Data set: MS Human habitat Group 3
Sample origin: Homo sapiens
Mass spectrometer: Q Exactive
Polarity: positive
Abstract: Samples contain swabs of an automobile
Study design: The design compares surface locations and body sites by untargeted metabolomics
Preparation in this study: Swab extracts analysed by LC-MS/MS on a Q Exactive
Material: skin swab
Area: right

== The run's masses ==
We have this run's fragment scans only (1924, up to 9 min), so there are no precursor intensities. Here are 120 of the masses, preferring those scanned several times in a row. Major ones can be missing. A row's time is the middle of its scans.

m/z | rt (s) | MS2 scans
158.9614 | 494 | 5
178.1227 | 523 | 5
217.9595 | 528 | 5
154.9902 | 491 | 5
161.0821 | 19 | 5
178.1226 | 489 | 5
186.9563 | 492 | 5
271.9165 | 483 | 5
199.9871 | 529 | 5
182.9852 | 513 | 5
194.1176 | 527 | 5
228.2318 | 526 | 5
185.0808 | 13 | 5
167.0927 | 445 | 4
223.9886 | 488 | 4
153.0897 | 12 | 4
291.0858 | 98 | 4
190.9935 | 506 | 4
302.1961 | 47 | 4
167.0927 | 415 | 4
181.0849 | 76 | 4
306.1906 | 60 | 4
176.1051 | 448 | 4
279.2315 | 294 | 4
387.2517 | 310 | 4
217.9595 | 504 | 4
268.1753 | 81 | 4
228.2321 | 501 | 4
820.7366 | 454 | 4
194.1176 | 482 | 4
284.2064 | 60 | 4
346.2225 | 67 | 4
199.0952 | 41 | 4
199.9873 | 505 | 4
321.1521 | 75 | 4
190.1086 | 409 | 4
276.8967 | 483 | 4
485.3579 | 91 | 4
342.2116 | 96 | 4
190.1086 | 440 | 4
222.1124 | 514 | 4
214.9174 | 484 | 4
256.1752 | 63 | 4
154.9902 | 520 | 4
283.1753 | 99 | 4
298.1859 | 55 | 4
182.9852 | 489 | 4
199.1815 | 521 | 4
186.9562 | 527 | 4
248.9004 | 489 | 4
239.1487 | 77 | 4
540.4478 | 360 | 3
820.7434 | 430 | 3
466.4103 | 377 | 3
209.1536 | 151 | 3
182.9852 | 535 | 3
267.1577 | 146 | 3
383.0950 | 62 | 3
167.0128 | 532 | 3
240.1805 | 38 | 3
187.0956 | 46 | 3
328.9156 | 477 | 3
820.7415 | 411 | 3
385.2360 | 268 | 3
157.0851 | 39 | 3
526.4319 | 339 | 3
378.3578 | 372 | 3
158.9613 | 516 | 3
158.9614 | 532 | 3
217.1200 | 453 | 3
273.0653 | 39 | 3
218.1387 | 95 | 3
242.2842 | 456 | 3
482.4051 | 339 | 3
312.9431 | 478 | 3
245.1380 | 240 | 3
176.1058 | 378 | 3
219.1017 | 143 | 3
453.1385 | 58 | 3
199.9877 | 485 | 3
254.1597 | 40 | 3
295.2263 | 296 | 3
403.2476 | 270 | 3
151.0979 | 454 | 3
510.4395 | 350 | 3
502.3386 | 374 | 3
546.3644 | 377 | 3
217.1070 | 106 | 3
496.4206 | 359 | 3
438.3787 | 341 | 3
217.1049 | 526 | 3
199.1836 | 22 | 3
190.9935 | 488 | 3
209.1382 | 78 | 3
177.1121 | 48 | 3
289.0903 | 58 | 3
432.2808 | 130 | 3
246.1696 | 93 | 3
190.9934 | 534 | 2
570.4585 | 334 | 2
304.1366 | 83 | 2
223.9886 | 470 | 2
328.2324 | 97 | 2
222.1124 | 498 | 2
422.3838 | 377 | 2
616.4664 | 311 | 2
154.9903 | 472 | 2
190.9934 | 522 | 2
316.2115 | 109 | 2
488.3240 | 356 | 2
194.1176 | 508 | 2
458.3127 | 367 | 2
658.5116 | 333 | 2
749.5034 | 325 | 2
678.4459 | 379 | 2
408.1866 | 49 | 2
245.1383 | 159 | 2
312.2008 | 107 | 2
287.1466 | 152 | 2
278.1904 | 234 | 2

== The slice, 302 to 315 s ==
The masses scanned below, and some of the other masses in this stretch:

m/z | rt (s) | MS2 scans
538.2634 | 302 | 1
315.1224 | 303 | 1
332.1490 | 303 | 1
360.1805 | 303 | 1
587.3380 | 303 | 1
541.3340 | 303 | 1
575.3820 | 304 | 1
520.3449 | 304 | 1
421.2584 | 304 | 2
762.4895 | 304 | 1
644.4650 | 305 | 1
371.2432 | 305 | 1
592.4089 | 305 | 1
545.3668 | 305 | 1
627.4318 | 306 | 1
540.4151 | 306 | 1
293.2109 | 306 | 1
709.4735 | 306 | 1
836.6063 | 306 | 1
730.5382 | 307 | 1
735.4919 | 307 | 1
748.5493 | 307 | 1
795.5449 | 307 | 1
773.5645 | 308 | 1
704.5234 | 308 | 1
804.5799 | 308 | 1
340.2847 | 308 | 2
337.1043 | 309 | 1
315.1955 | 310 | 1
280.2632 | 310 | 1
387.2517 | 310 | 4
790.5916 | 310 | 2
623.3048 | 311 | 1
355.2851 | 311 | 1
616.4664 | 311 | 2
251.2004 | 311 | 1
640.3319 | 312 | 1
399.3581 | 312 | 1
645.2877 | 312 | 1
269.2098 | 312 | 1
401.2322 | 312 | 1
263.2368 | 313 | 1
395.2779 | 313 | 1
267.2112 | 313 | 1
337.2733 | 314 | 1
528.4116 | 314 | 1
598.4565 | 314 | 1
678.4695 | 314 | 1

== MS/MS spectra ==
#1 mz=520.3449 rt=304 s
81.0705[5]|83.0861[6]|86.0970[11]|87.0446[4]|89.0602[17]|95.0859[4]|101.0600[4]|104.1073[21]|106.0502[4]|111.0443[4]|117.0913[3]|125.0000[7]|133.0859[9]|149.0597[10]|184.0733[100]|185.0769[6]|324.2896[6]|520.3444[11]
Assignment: Small ions: 104.1073 C5H14NO+, 89.0602 C4H9O2+, 86.0970 C5H12N+, 83.0861 C6H11+. Possible markers: 104.1073 (choline), 89.0602 (polyethylene glycol unit). No confident formula. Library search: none.

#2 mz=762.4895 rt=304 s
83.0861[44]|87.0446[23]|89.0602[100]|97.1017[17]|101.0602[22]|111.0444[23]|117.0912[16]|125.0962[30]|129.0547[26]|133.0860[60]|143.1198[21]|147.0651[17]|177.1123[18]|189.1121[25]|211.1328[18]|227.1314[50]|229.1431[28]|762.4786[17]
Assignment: Small ions: 117.0912 C6H13O2+, 111.0444 C6H7O2+, 101.0602 C5H9O2+, 97.1017 C7H13+, 89.0602 C4H9O2+, 87.0446 C4H7O2+, 83.0861 C6H11+. Possible markers: 89.0602 (polyethylene glycol unit). No confident formula. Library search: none.

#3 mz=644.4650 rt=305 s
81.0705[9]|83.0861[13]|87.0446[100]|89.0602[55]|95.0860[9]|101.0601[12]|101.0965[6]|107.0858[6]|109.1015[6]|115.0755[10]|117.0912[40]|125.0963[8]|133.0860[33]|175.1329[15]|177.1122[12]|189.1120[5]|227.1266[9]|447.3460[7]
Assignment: Candidate ion formulas, none certain: C35H67NO7P+, score 0.70. The first would be C35H66NO7P as [M+H]+. Assuming C35H67NO7P+: fragment formulas: 447.3460 C28H47O4+, 189.1120 C9H17O4+, 175.1329 C9H19O3+, 125.0963 C8H13O+, 117.0912 C6H13O2+, 115.0755 C6H11O2+, 109.1015 C8H13+, 107.0858 C8H11+, 101.0965 C6H13O+, 101.0601 C5H9O2+, 95.0860 C7H11+, 87.0446 C4H7O2+, 83.0861 C6H11+, 81.0705 C6H9+. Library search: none.

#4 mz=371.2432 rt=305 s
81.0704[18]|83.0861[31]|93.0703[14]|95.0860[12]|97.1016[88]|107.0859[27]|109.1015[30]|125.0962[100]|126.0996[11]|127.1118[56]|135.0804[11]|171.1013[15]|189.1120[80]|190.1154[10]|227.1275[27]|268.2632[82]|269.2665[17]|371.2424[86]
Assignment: Ion C20H35O6+, likely [M+H]+ of C20H34O6; structure open. Confidence 0.82.
Peak formulas, by exact mass:
  81.0704: C6H9+
  83.0861: C6H11+
  93.0703: C7H9+
  95.0860: C7H11+
  97.1016: C7H13+
  107.0859: C8H11+
  109.1015: C8H13+
  125.0962: C8H13O+
  127.1118: C8H15O+
  135.0804: C9H11O+
  171.1013: C9H15O3+
  189.1120: C9H17O4+
  227.1275: C12H19O4+
  371.2424: C20H35O6+ precursor

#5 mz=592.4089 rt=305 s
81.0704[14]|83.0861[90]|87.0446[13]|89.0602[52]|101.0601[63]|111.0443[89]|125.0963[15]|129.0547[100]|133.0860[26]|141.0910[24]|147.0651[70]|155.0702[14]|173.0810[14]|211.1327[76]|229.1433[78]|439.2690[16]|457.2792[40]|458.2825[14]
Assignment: Small ions: 125.0963 C8H13O+, 111.0443 C6H7O2+, 101.0601 C5H9O2+, 89.0602 C4H9O2+, 87.0446 C4H7O2+, 83.0861 C6H11+, 81.0704 C6H9+. Possible markers: 89.0602 (polyethylene glycol unit). No confident formula. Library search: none.

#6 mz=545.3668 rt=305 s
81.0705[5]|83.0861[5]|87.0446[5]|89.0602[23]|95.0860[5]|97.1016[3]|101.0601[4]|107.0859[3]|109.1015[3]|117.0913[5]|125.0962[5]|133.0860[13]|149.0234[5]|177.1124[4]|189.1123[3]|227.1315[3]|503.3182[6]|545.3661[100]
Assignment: Ion C27H54NaO9+, likely [M+Na]+ of C27H54O9; structure open. Another ion of the same compound would help confirm this. Confidence 0.70.
Peak formulas, by exact mass:
  81.0705: C6H9+
  83.0861: C6H11+
  87.0446: C4H7O2+
  89.0602: C4H9O2+
  95.0860: C7H11+
  97.1016: C7H13+
  101.0601: C5H9O2+
  107.0859: C8H11+
  109.1015: C8H13+
  117.0913: C6H13O2+
  125.0962: C8H13O+
  149.0234: C8H5O3+
  189.1123: C9H17O4+
  503.3182: C24H48NaO9+ loss of C3H6
  545.3661: C27H54NaO9+ precursor

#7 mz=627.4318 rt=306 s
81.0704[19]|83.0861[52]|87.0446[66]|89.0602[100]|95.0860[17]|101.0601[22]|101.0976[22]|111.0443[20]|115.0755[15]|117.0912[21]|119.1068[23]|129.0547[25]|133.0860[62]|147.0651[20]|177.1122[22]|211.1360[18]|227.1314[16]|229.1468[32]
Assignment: Small ions: 119.1068 C6H15O2+, 117.0912 C6H13O2+, 115.0755 C6H11O2+, 111.0443 C6H7O2+, 101.0601 C5H9O2+, 95.0860 C7H11+, 89.0602 C4H9O2+, 87.0446 C4H7O2+, 83.0861 C6H11+, 81.0704 C6H9+. Possible markers: 89.0602 (polyethylene glycol unit). Candidate ion formulas, none certain: C32H59N4O8+, score 0.11. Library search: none.

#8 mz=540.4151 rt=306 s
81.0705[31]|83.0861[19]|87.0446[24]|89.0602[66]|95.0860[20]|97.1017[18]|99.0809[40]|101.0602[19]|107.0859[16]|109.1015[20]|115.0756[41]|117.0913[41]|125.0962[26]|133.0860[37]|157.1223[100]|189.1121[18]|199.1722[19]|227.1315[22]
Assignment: Small ions: 117.0913 C6H13O2+, 115.0756 C6H11O2+, 109.1015 C8H13+, 107.0859 C8H11+, 101.0602 C5H9O2+, 99.0809 C6H11O+, 97.1017 C7H13+, 95.0860 C7H11+, 89.0602 C4H9O2+, 87.0446 C4H7O2+, 83.0861 C6H11+, 81.0705 C6H9+. Possible markers: 89.0602 (polyethylene glycol unit). No confident formula. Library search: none.

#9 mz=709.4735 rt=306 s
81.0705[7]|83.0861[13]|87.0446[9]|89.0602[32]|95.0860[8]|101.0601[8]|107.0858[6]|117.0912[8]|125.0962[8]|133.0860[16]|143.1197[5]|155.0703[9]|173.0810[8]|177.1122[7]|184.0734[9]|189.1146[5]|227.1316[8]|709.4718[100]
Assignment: Ion C34H70NaO13+, likely [M+Na]+ of C34H70O13; structure open. Confidence 0.81. Likely class: Organooxygen compounds. Another ion of the same compound would help confirm this.
Peak formulas, by exact mass:
  81.0705: C6H9+
  83.0861: C6H11+
  87.0446: C4H7O2+
  89.0602: C4H9O2+
  95.0860: C7H11+
  101.0601: C5H9O2+
  107.0858: C8H11+
  117.0912: C6H13O2+
  125.0962: C8H13O+
  155.0703: C8H11O3+
  173.0810: C8H13O4+
  709.4718: C34H70NaO13+ precursor

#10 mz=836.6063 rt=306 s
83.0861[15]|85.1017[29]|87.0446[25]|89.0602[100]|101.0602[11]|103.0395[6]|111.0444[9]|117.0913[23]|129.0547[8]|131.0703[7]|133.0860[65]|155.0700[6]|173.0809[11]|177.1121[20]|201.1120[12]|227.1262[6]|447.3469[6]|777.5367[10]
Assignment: Small ions: 117.0913 C6H13O2+, 111.0444 C6H7O2+, 103.0395 C4H7O3+, 101.0602 C5H9O2+, 89.0602 C4H9O2+, 87.0446 C4H7O2+, 85.1017 C6H13+, 83.0861 C6H11+. Possible markers: 89.0602 (polyethylene glycol unit). No confident formula. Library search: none.

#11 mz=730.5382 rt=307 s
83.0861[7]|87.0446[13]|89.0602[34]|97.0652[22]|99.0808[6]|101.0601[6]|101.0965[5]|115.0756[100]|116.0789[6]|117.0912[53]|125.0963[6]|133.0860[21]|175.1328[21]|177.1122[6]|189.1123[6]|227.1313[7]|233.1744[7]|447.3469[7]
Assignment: Candidate ion formulas, none certain: C40H77NO8P+, score 0.71. The first would be C40H76NO8P as [M+H]+. Assuming C40H77NO8P+: fragments: 447.3469 C28H47O4+, 233.1744 C12H25O4+, 189.1123 C9H17O4+, 175.1328 C9H19O3+, 125.0963 C8H13O+, 117.0912 C6H13O2+, 115.0756 C6H11O2+, 101.0965 C6H13O+, 101.0601 C5H9O2+, 99.0808 C6H11O+, 97.0652 C6H9O+, 87.0446 C4H7O2+, 83.0861 C6H11+. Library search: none.

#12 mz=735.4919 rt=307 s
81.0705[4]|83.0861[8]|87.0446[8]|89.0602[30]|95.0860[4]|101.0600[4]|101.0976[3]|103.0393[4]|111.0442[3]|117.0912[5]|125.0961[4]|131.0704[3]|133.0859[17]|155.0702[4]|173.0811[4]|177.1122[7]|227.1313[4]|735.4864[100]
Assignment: Small ions: 117.0912 C6H13O2+, 111.0442 C6H7O2+, 103.0393 C4H7O3+, 101.0600 C5H9O2+, 95.0860 C7H11+, 89.0602 C4H9O2+, 87.0446 C4H7O2+, 83.0861 C6H11+, 81.0705 C6H9+. Possible markers: 89.0602 (polyethylene glycol unit). No confident formula. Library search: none.

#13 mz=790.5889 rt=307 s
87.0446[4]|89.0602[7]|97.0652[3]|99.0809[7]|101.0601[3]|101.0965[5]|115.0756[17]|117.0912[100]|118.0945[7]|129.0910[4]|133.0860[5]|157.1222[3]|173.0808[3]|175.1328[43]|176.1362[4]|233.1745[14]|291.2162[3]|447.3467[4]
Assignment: [M+NH4]+ of C39H80O14, probably CC(O)COC(C)COC(C)COC(C)COC(C)COC(C)COC(C)COC(C)COC(C)COC(C)COC(C)COC(C)COC(C)CO. Confidence 0.75. Likely class: Organooxygen compounds.
Peak formulas, by exact mass:
  87.0446: C4H7O2+
  89.0602: C4H9O2+
  99.0809: C6H11O+
  101.0965: C6H13O+
  115.0756: C6H11O2+
  117.0912: C6H13O2+
  175.1328: C9H19O3+
  233.1745: C12H25O4+
Ranked candidates for C39H80O14 [M+NH4]+:
  0.75 CC(O)COC(C)COC(C)COC(C)COC(C)COC(C)COC(C)COC(C)COC(C)COC(C)COC(C)COC(C)COC(C)CO
  0.25 none of these

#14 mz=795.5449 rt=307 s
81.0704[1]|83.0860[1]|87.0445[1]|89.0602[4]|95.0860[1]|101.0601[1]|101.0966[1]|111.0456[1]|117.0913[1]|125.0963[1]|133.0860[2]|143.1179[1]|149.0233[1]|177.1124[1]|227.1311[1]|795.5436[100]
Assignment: Comes out with scan 13, and the two masses fit one molecule, C39H80O14, as [M+NH4]+ there and [M+Na]+ here. Tentatively CC(O)COC(C)COC(C)COC(C)COC(C)COC(C)COC(C)COC(C)COC(C)COC(C)COC(C)COC(C)COC(C)CO (C39H80O14, [M+Na]+). Confidence 0.59. Likely class: Organooxygen compounds. Another ion of the same compound would help confirm this.
Peak formulas, by exact mass:
  81.0704: C6H9+
  83.0860: C6H11+
  87.0445: C4H7O2+
  89.0602: C4H9O2+
  95.0860: C7H11+
  101.0601: C5H9O2+
  101.0966: C6H13O+
  117.0913: C6H13O2+
  125.0963: C8H13O+
  149.0233: C8H5O3+
  795.5436: C39H80NaO14+ precursor

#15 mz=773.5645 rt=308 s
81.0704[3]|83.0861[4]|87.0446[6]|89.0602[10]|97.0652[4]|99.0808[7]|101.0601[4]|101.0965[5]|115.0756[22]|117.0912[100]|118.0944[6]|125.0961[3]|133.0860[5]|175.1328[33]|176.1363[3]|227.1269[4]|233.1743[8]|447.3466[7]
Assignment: Comes out with scan 13, and together they fit one molecule, C39H80O14, as [M+NH4]+ there and [M+H]+ here. Tentatively CC(O)COC(C)COC(C)COC(C)COC(C)COC(C)COC(C)COC(C)COC(C)COC(C)COC(C)COC(C)COC(C)CO (C39H80O14, [M+H]+). Confidence 0.63. Likely class: Organooxygen compounds.
Peak formulas, by exact mass:
  87.0446: C4H7O2+
  89.0602: C4H9O2+
  97.0652: C6H9O+
  99.0808: C6H11O+
  101.0601: C5H9O2+
  101.0965: C6H13O+
  115.0756: C6H11O2+
  117.0912: C6H13O2+
  175.1328: C9H19O3+
  233.1743: C12H25O4+
Ranked candidates for C39H80O14 [M+H]+:
  0.63 CC(O)COC(C)COC(C)COC(C)COC(C)COC(C)COC(C)COC(C)COC(C)COC(C)COC(C)COC(C)COC(C)CO
  0.37 none of these

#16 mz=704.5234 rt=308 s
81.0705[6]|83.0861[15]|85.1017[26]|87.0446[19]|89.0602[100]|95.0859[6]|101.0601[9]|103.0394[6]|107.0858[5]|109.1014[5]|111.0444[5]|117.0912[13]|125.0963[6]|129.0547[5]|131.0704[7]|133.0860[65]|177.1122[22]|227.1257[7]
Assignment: Candidate ion formulas, none certain: C38H75NO8P+, score 0.64. The first would be C38H74NO8P as [M+H]+. Assuming C38H75NO8P+: assigned ions: 131.0704 C6H11O3+, 129.0547 C6H9O3+, 125.0963 C8H13O+, 117.0912 C6H13O2+, 111.0444 C6H7O2+, 109.1014 C8H13+, 107.0858 C8H11+, 103.0394 C4H7O3+, 101.0601 C5H9O2+, 95.0859 C7H11+, 87.0446 C4H7O2+, 85.1017 C6H13+, 83.0861 C6H11+, 81.0705 C6H9+. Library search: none.

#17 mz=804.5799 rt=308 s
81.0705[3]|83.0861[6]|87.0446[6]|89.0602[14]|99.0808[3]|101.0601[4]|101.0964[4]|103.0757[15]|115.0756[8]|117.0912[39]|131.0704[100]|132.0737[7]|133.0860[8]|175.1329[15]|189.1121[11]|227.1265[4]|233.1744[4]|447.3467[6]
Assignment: Small ions: 117.0912 C6H13O2+, 115.0756 C6H11O2+, 103.0757 C5H11O2+, 89.0602 C4H9O2+, 87.0446 C4H7O2+, 83.0861 C6H11+. No confident formula. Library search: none.

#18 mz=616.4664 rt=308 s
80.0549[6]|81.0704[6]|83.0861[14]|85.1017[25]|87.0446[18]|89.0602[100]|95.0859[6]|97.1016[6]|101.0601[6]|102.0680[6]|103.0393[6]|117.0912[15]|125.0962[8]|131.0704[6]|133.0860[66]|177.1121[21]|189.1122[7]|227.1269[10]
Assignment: [M+NH4]+ of C30H62O11; a weak lead is CCCCCCCCCCOCCOCCOCCOCCOCCOCCOCCOCCOCCOCCO or something close to it. Confidence 0.57. Likely class: Organooxygen compounds.
Peak formulas, by exact mass:
  81.0704: C6H9+
  83.0861: C6H11+
  85.1017: C6H13+
  87.0446: C4H7O2+
  89.0602: C4H9O2+
  95.0859: C7H11+
  97.1016: C7H13+
  101.0601: C5H9O2+
  103.0393: C4H7O3+
  117.0912: C6H13O2+
  125.0962: C8H13O+
  131.0704: C6H11O3+
  189.1122: C9H17O4+

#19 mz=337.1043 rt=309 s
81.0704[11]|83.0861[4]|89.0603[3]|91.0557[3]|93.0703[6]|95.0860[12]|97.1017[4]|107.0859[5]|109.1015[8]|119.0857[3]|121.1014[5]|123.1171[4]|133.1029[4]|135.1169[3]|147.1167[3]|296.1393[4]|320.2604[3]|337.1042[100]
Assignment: Ion C18H18NaO5+, likely [M+Na]+ of C18H18O5; structure open. Confidence 0.78.
Peak formulas, by exact mass:
  81.0704: C6H9+
  83.0861: C6H11+
  93.0703: C7H9+
  95.0860: C7H11+
  97.1017: C7H13+
  107.0859: C8H11+
  109.1015: C8H13+
  119.0857: C9H11+
  121.1014: C9H13+
  135.1169: C10H15+
  147.1167: C11H15+
  337.1042: C18H18NaO5+ precursor

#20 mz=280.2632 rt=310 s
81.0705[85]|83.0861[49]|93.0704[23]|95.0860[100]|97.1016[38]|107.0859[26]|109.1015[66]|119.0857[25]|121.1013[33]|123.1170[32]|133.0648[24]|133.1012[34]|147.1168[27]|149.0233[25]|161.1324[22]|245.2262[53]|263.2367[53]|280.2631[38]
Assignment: Likely the lipid FA 18:2 amide (C18H33NO, [M+H]+). Confidence 0.78.
Peak formulas, by exact mass:
  81.0705: C6H9+
  83.0861: C6H11+
  93.0704: C7H9+
  95.0860: C7H11+
  97.1016: C7H13+
  107.0859: C8H11+
  109.1015: C8H13+
  119.0857: C9H11+
  121.1013: C9H13+
  123.1170: C9H15+
  147.1168: C11H15+
  245.2262: C18H29+ loss of H2O + NH3
  263.2367: C18H31O+ loss of NH3
  280.2631: C18H34NO+ precursor

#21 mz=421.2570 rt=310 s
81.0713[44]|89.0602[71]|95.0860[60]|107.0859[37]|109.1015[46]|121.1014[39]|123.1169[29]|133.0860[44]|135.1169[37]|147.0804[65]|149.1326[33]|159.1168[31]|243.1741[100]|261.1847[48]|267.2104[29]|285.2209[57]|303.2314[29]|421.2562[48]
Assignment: Best ion formula, uncertain: C24H37O6+. Another ion of the same compound would help confirm this. Confidence 0.85.
Peak formulas, by exact mass:
  95.0860: C7H11+
  107.0859: C8H11+
  109.1015: C8H13+
  121.1014: C9H13+
  123.1169: C9H15+
  135.1169: C10H15+
  147.0804: C10H11O+
  149.1326: C11H17+
  159.1168: C12H15+
  243.1741: C17H23O+
  261.1847: C17H25O2+
  267.2104: C20H27+
  285.2209: C20H29O+
  303.2314: C20H31O2+
  421.2562: C24H37O6+ precursor

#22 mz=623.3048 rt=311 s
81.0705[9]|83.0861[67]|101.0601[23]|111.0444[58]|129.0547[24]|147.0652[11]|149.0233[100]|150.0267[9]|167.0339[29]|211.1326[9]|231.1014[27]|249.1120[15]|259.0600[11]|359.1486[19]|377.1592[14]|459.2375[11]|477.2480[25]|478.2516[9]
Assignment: Losses from the precursor: C6H10O4 to 477.2480. Candidate ion formulas, none certain: C32H47O12+, score 0.66. The first would be C32H46O12 as [M+H]+. Assuming C32H47O12+: assigned ions: 477.2480 C26H37O8+, 459.2375 C26H35O7+, 377.1592 C20H25O7+, 359.1486 C20H23O6+, 259.0600 C14H11O5+, 249.1120 C14H17O4+, 231.1014 C14H15O3+, 211.1326 C12H19O3+, 167.0339 C8H7O4+, 149.0233 C8H5O3+, 147.0652 C6H11O4+, 129.0547 C6H9O3+, 111.0444 C6H7O2+, 101.0601 C5H9O2+, 83.0861 C6H11+, 81.0705 C6H9+. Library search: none.

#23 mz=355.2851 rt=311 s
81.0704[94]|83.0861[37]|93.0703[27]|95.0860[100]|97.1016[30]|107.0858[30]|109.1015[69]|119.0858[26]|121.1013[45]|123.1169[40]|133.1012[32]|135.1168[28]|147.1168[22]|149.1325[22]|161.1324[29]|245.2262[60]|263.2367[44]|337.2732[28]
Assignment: Ion C21H39O4+, likely [M+H]+ of C21H38O4; structure open. Confidence 0.95.
Peak formulas, by exact mass:
  81.0704: C6H9+
  83.0861: C6H11+
  93.0703: C7H9+
  95.0860: C7H11+
  97.1016: C7H13+
  107.0858: C8H11+
  109.1015: C8H13+
  119.0858: C9H11+
  121.1013: C9H13+
  123.1169: C9H15+
  135.1168: C10H15+
  147.1168: C11H15+
  149.1325: C11H17+
  161.1324: C12H17+
  245.2262: C18H29+
  263.2367: C18H31O+ loss of C3H8O3
  337.2732: C21H37O3+ loss of H2O

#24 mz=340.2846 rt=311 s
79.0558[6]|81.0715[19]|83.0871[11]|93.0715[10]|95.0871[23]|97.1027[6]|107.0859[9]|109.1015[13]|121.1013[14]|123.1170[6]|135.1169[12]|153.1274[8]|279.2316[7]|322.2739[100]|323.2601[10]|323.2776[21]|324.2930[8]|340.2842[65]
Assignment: Likely the lipid NAE 18:2;O (C20H37NO3, [M+H]+). Confidence 0.74.
Peak formulas, by exact mass:
  107.0859: C8H11+
  109.1015: C8H13+
  121.1013: C9H13+
  123.1170: C9H15+
  135.1169: C10H15+
  153.1274: C10H17O+
  279.2316: C18H31O2+ loss of C2H7NO
  322.2739: C20H36NO2+ loss of H2O
  323.2601: C20H35O3+ loss of NH3
  340.2842: C20H38NO3+ precursor

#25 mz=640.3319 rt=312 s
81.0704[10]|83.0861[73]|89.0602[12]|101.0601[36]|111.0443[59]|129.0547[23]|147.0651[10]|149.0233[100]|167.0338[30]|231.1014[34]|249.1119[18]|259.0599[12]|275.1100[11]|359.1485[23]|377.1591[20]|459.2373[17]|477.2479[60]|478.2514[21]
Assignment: Best ion formula, uncertain: C32H50NO12+. Confidence 0.68.
Peak formulas, by exact mass:
  81.0704: C6H9+
  83.0861: C6H11+
  89.0602: C4H9O2+
  101.0601: C5H9O2+
  111.0443: C6H7O2+
  129.0547: C6H9O3+
  147.0651: C6H11O4+
  149.0233: C8H5O3+
  167.0338: C8H7O4+
  231.1014: C14H15O3+
  249.1119: C14H17O4+
  259.0599: C14H11O5+
  359.1485: C20H23O6+
  377.1591: C20H25O7+
  459.2373: C26H35O7+
  477.2479: C26H37O8+
Ranked candidates for C32H46O12 [M+NH4]+:
  0.12 O=C(O)CCCCC(=O)OCCCCCCOC(=O)c1ccc(C(=O)OCCCCCCOC(=O)CCCCC(=O)O)cc1 (in silico)
  0.88 none of these

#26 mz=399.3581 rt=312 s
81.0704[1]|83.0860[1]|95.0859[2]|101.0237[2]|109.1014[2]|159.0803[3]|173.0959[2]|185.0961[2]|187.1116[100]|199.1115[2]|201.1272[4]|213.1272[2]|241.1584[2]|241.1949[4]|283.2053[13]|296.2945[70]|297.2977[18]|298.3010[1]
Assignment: Likely pendecamaine, CCCCCCCCCCCCCCCC(=O)NCCC[N+](C)(C)CC(=O)[O-] or a close isomer (C23H46N2O3, [M+H]+). Confidence 0.77. Likely class: Carboxylic acids and derivatives. A better scan would help confirm this.
Peak formulas, by exact mass:
  187.1116: C13H15O+
  201.1272: C14H17O+
  296.2945: C19H38NO+

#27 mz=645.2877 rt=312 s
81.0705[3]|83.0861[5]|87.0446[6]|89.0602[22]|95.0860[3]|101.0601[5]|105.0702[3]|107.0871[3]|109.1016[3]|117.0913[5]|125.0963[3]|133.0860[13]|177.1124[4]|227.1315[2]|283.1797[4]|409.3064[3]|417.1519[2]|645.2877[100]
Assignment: Small ions: 125.0963 C8H13O+, 117.0913 C6H13O2+, 109.1016 C8H13+, 105.0702 C8H9+, 101.0601 C5H9O2+, 95.0860 C7H11+, 89.0602 C4H9O2+, 87.0446 C4H7O2+, 83.0861 C6H11+, 81.0705 C6H9+. Possible markers: 89.0602 (polyethylene glycol unit). No confident formula. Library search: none.

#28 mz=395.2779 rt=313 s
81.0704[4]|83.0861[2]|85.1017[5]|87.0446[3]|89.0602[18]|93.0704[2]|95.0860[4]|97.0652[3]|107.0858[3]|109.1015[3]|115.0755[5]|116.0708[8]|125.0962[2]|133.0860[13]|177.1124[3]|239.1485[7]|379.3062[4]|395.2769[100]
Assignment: Best ion formula, uncertain: C21H40NaO5+. Confidence 0.56.
Peak formulas, by exact mass:
  81.0704: C6H9+
  83.0861: C6H11+
  85.1017: C6H13+
  87.0446: C4H7O2+
  93.0704: C7H9+
  95.0860: C7H11+
  97.0652: C6H9O+
  107.0858: C8H11+
  109.1015: C8H13+
  115.0755: C6H11O2+
  125.0962: C8H13O+
  395.2769: C21H40NaO5+ precursor

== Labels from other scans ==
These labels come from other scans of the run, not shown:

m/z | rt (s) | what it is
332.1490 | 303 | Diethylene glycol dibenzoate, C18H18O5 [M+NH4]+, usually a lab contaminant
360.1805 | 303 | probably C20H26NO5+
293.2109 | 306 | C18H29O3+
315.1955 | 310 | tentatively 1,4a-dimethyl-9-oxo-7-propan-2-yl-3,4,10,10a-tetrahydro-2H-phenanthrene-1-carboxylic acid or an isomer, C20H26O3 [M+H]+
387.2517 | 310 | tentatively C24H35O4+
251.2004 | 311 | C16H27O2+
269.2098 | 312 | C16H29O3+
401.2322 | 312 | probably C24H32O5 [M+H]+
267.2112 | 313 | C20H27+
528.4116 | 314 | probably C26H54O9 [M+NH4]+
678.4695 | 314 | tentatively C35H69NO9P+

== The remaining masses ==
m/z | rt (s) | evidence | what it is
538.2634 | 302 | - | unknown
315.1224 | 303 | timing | probably [M+H]+ of the molecule that gives 332.1490 (Diethylene glycol dibenzoate), usually a lab contaminant
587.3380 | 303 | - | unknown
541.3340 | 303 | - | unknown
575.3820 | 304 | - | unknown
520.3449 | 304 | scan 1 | unknown
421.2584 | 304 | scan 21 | tentatively C24H37O6+
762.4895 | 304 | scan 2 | unknown
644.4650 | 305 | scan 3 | unknown
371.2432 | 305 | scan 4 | probably C20H34O6 [M+H]+
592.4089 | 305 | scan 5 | unknown
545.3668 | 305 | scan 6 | probably C27H54O9 [M+Na]+
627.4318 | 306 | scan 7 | unknown
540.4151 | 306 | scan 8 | unknown
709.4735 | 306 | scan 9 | probably C34H70O13 [M+Na]+
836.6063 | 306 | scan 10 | unknown
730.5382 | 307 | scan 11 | unknown
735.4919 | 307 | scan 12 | unknown
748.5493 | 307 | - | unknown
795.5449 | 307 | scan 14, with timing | probably [M+Na]+ of the molecule that gives 790.5916 (C39H80O14), usually a lab contaminant
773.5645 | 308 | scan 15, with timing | probably [M+H]+ of the molecule that gives 790.5916 (C39H80O14), usually a lab contaminant
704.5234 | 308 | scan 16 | unknown
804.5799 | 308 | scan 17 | unknown
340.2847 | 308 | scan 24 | likely NAE 18:2;O, C20H37NO3 [M+H]+
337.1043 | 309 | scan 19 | probably C18H18O5 [M+Na]+
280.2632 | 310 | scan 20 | likely FA 18:2 amide, C18H33NO [M+H]+
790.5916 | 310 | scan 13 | likely CC(O)COC(C)COC(C)COC(C)COC(C)COC(C)COC(C)COC(C)COC(C)COC(C)COC(C)COC(C)COC(C)CO, C39H80O14 [M+NH4]+, usually a lab contaminant
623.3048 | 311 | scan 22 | unknown
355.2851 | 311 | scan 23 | probably C21H38O4 [M+H]+
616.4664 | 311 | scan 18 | tentatively CCCCCCCCCCOCCOCCOCCOCCOCCOCCOCCOCCOCCOCCO or an isomer, C30H62O11 [M+NH4]+, usually a lab contaminant
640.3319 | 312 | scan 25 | tentatively C32H50NO12+
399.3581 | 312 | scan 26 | likely pendecamaine or an isomer, C23H46N2O3 [M+H]+, usually a lab contaminant
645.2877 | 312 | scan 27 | unknown
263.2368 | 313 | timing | probably [M+H-NH3]+ of the molecule that gives 280.2632 (likely FA 18:2 amide)
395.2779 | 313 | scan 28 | tentatively C21H40NaO5+
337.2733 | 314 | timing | probably [M+H-H2O]+ of the molecule that gives 355.2851 (C21H38O4)
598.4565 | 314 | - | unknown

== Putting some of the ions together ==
- At 303 s, 2 masses probably come from one molecule, Diethylene glycol dibenzoate (C18H18O5), usually a lab contaminant: 332.1490 [M+NH4]+ and 315.1224 [M+H]+.
- At 310 s, 2 masses probably come from one molecule, likely FA 18:2 amide (C18H33NO): 280.2632 [M+H]+ and 263.2368 [M+H-NH3]+.
- At 310 s, 3 masses probably come from one molecule, likely CC(O)COC(C)COC(C)COC(C)COC(C)COC(C)COC(C)COC(C)COC(C)COC(C)COC(C)COC(C)COC(C)CO (C39H80O14), usually a lab contaminant: 790.5916 [M+NH4]+, 773.5645 [M+H]+ and 795.5449 [M+Na]+.
- At 311 s, 2 masses probably come from one molecule, C21H38O4: 355.2851 [M+H]+ and 337.2733 [M+H-H2O]+.